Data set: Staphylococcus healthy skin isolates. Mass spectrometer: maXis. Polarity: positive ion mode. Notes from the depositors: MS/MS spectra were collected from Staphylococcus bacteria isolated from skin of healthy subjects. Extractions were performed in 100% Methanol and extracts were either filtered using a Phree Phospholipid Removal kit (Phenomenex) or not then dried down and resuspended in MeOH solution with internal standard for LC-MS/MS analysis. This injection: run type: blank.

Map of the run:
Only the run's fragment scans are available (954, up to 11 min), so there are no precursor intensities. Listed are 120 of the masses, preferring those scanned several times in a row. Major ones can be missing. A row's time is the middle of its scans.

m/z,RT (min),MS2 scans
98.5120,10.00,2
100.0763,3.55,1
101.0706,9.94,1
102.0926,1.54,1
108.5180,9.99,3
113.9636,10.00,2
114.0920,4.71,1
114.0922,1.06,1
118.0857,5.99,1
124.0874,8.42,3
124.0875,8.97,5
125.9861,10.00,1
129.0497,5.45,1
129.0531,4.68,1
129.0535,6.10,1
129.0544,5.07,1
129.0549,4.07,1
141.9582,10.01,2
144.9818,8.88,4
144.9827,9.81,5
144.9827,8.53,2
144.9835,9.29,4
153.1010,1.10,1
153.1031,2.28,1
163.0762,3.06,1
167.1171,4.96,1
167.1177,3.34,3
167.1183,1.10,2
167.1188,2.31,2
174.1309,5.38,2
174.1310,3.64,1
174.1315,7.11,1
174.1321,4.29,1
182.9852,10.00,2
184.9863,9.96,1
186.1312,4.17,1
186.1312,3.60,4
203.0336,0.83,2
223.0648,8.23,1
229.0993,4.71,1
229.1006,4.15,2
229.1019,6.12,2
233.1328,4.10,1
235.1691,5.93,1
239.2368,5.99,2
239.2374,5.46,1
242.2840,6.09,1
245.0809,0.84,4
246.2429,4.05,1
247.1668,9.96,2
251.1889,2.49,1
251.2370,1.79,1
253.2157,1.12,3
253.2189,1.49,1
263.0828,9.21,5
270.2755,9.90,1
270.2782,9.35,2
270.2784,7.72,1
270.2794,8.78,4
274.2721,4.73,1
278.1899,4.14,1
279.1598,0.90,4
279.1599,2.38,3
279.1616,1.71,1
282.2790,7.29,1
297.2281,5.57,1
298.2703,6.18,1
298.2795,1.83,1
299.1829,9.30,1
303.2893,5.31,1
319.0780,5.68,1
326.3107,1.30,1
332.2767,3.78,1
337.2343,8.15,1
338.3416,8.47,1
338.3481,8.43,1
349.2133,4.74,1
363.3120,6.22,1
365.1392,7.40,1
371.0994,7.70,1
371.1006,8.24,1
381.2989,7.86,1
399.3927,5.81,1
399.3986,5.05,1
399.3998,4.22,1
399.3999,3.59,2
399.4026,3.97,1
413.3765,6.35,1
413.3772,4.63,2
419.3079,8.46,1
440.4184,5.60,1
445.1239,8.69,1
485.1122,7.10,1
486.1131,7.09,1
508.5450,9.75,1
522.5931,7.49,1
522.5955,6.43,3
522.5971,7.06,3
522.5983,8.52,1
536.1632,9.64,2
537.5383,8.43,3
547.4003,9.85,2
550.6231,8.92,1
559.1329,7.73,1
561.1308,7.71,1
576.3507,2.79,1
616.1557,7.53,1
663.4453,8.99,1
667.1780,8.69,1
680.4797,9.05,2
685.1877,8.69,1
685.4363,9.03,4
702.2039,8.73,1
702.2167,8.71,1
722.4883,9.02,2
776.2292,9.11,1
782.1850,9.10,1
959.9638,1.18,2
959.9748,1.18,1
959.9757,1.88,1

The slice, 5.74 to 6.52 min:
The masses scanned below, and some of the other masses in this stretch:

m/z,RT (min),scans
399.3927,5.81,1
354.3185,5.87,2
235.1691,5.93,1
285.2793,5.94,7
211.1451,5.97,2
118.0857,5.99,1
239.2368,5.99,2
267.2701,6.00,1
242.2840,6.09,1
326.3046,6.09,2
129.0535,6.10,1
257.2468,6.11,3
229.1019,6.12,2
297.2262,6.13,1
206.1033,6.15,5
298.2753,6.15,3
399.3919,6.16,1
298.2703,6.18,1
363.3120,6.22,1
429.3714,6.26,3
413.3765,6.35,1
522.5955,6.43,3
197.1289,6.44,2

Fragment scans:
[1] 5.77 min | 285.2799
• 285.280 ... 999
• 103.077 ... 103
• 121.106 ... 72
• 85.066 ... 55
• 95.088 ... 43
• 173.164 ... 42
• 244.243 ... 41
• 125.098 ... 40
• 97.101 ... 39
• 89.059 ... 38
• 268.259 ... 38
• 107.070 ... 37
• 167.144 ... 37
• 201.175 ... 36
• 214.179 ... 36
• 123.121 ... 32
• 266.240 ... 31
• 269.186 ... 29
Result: Ion formula probably C18H37O2+. This scan alone may not settle the call.

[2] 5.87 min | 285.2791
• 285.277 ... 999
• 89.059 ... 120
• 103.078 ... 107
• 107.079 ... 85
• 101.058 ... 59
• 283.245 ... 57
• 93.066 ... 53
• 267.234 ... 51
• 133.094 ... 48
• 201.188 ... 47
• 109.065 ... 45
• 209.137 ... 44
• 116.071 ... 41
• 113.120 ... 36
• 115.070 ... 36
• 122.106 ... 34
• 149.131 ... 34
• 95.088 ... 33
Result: Ion formula probably C18H37O2+.

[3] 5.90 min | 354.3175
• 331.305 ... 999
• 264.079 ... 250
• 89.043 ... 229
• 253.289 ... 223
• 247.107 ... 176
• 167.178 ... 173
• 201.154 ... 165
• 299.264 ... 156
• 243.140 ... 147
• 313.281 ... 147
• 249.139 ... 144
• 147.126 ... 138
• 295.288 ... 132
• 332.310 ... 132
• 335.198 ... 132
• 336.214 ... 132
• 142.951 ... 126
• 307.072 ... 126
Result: Small ions: 167.178 C12H23+, 147.126 C5H15N4O+. No formula scored well. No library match.

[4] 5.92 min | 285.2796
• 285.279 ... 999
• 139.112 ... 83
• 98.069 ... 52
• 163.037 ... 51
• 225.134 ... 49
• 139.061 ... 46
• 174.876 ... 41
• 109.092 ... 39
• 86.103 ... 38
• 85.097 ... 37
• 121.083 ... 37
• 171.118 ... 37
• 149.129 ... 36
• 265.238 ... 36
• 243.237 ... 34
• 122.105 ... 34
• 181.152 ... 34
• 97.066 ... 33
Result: Ion formula probably C18H37O2+. This scan alone may not settle the call.

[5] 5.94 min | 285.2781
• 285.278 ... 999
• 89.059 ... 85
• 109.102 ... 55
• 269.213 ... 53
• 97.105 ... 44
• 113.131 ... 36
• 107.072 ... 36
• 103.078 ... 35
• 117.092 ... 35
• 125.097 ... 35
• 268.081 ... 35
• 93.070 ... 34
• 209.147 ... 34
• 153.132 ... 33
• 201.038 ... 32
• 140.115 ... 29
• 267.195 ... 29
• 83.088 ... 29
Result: Ion formula probably C18H37O2+.

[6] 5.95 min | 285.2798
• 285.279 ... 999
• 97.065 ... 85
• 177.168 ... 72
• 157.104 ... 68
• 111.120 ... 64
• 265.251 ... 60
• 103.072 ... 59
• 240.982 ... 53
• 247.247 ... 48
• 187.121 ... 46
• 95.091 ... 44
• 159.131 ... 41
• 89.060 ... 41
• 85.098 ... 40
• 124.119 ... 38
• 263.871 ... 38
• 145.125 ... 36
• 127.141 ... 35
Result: Ion formula probably C18H37O2+. This scan alone may not settle the call.

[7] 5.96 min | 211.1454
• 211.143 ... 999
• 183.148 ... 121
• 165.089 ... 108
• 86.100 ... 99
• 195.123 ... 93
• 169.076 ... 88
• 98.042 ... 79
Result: Ion C11H19N2O2+, likely [M+H]+ of C11H18N2O2; structure open. Estimated probability 0.72. Class: Carboxylic acids and derivatives. This scan alone may not settle the call.
Structure candidates for C11H18N2O2 [M+H]+, most likely first: Cyclo(proline-leucine), CC(C)CC1NC(=O)C2CCCN2C1=O 0.32; CCCCC1NC(=O)C2CCCN2C1=O 0.05; other 0.63
Assigned peaks: 211.143 C11H19N2O2+ (precursor); 183.148 C10H19N2O+ (CO lost); 165.089 C10H13O2+ (CH6N2 lost)

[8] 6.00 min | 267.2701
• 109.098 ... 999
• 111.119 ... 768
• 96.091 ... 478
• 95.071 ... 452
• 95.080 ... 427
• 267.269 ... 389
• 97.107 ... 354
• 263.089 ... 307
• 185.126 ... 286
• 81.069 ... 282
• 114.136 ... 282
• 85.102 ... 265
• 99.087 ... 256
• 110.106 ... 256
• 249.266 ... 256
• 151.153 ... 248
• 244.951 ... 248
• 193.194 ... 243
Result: Ion formula probably C18H35O+. This ion alone may not settle the call. Much of the strong signal is not assigned to this ion.

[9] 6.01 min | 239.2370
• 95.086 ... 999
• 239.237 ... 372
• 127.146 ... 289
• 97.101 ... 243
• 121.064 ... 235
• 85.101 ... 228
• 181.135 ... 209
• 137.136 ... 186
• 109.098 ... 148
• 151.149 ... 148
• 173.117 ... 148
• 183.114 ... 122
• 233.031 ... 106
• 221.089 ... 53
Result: Ion C16H31O+, likely [M+H]+ of C16H30O; structure open. Estimated probability 0.73.
Structure candidates for C16H30O [M+H]+, most likely first: Muscone, CC1CCCCCCCCCCCCC(=O)C1 0.29; other 0.71
Assigned peaks: 239.237 C16H31O+ (precursor); 151.149 C11H19+ (C5H12O lost); 97.101 C7H13+; 95.086 C7H11+; 85.101 C6H13+

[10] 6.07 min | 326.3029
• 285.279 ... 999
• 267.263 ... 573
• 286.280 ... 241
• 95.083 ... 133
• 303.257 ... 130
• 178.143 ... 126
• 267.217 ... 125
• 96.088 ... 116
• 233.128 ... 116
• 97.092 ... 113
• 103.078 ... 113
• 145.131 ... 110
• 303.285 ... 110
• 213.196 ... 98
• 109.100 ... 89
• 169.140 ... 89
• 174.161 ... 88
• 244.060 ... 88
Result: Ion formula probably C20H40NO2+. Much of the strong signal is not assigned to this ion.

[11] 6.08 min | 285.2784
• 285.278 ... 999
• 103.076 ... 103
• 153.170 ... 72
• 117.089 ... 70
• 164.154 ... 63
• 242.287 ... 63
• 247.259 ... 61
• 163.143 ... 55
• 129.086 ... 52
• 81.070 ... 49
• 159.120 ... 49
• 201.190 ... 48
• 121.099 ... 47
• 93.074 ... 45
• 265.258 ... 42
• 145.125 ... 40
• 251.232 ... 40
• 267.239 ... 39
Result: Ion formula probably C18H37O2+.

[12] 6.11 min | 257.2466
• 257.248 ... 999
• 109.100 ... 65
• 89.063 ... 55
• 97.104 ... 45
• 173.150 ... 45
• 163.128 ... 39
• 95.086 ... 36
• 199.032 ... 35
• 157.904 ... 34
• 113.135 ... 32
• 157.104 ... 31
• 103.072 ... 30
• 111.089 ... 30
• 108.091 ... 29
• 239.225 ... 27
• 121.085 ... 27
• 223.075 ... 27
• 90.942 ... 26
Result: Ion formula probably C16H33O2+.

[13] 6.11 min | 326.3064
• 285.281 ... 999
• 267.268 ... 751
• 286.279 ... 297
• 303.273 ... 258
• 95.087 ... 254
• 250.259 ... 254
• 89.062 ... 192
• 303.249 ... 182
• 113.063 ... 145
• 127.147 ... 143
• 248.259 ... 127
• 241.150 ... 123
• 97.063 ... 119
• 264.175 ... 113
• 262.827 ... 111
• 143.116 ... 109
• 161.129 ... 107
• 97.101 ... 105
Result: Ion formula probably C20H40NO2+. Much of the strong signal is not assigned to this ion.

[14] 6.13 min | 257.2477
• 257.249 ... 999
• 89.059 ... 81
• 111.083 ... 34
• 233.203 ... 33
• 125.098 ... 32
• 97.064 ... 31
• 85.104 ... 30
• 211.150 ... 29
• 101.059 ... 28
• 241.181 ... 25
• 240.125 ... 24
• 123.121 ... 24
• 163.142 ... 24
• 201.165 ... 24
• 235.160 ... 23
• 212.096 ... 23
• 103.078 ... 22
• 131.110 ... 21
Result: Ion formula probably C16H33O2+.

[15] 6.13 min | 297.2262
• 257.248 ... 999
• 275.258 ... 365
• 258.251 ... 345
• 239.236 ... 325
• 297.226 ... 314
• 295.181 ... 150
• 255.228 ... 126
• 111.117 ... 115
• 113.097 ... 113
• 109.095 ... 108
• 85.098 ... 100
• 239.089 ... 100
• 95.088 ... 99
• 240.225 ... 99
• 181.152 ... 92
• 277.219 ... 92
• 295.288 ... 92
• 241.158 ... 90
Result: Small ions: 111.117 C8H15+. No formula scored well. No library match.

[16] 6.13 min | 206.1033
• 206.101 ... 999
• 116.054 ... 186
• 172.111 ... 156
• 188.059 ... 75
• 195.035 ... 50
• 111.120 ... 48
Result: Ion formula probably C9H20NS2+.

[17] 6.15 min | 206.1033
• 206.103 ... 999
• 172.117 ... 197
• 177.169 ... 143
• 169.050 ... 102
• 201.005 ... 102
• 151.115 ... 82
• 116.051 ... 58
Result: Ion formula probably C9H20NS2+.

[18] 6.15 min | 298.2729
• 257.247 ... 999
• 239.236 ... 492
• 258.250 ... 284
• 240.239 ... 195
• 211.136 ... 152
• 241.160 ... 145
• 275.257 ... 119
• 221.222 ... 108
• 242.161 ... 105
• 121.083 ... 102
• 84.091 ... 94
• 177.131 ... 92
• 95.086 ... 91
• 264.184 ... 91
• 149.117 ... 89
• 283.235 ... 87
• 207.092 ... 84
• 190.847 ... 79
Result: Ion formula C18H36NO2+; adduct and structure open. Estimated probability 0.94.
Assigned peaks: 257.247 C16H33O2+ (C2H3N lost); 239.236 C16H31O+ (C2H5NO lost); 95.086 C7H11+

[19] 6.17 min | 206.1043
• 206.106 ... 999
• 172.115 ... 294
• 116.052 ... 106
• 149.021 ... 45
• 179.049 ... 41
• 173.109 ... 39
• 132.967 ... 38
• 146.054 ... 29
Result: Neutral losses: H2S to 172.115. Tentative formulas, best first: C9H20NS2+ 0.08. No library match.

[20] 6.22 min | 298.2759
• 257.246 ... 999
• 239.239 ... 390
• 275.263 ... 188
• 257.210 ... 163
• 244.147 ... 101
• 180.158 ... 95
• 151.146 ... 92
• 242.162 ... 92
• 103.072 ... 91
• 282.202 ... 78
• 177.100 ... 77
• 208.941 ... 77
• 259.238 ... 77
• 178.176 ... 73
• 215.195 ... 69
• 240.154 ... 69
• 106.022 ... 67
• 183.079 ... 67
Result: Ion formula probably C18H36NO2+. Estimated probability 0.66.
Assigned peaks: 257.246 C16H33O2+ (C2H3N lost); 239.239 C16H31O+ (C2H5NO lost)

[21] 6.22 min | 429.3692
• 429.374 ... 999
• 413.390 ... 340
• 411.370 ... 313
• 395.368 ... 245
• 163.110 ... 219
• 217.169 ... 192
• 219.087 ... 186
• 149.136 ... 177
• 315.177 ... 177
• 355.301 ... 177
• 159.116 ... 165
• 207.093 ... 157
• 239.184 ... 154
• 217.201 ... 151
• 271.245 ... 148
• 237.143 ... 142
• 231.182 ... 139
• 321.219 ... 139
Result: Ion formula probably C29H49O2+. The call may need more than this one scan. Much of the strong signal is not assigned to this ion.

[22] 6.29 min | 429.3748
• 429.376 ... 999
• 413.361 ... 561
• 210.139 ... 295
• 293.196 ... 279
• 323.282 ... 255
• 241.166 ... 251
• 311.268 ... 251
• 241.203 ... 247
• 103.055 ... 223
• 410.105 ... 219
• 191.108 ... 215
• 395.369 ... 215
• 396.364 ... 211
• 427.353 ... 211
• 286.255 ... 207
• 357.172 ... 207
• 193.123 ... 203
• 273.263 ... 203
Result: No formula scored well. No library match.

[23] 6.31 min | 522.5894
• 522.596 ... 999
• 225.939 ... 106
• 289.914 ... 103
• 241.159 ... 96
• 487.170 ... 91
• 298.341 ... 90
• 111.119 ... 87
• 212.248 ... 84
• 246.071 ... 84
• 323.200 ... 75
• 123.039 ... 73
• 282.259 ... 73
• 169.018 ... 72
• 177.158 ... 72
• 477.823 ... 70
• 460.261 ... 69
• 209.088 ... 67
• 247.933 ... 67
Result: Ion formula probably C36H76N+. This scan alone may not settle the call.

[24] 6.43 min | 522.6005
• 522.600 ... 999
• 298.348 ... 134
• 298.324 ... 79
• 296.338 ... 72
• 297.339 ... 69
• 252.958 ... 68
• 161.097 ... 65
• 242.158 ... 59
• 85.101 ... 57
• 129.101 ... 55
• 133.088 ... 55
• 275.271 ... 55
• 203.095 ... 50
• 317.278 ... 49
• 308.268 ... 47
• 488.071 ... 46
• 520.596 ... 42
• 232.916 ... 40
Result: Ion formula probably C36H76N+. This scan alone may not settle the call.

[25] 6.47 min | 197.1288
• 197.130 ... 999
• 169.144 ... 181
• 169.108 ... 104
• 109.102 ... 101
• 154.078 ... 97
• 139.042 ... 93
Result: Ion formula C10H17N2O2+; adduct and structure open. This scan alone may not settle the call.

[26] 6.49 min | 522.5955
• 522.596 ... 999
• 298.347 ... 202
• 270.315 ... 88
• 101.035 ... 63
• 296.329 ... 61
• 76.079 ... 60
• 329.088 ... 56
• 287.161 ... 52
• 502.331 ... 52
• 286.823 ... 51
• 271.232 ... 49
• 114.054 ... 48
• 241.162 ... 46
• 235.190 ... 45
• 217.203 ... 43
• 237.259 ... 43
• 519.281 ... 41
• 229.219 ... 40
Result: Ion formula probably C36H76N+.

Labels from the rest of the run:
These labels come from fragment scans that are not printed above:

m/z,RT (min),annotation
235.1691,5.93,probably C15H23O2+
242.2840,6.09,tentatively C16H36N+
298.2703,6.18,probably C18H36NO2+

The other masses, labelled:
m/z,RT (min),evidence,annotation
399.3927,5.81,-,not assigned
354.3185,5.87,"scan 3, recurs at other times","not assigned (perhaps background, or a peak's tail)"
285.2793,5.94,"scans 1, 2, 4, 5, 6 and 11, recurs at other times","tentatively C18H37O2+ (perhaps background, or a peak's tail)"
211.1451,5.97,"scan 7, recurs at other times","probably C11H18N2O2 [M+H]+ (perhaps background, or a peak's tail)"
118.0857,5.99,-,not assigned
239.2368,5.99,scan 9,probably C16H30O [M+H]+
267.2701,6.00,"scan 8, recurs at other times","tentatively C18H35O+ (the spectrum may be mixed) (perhaps background, or a peak's tail)"
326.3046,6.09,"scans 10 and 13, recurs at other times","tentatively C20H40NO2+ (the spectrum may be mixed) (perhaps background, or a peak's tail)"
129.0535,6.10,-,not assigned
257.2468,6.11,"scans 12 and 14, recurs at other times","tentatively C16H33O2+ (perhaps background, or a peak's tail)"
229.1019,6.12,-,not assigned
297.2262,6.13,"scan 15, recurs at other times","not assigned (perhaps background, or a peak's tail)"
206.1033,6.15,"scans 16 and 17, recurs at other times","tentatively C9H20NS2+ (perhaps background, or a peak's tail)"
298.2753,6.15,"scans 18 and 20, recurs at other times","C18H36NO2+ (perhaps background, or a peak's tail)"
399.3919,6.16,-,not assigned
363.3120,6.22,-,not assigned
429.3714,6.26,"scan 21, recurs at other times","tentatively C29H49O2+ (the spectrum may be mixed) (perhaps background, or a peak's tail)"
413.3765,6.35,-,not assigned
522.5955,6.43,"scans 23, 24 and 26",tentatively C36H76N+
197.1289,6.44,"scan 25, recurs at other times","probably C10H17N2O2+ (perhaps background, or a peak's tail)"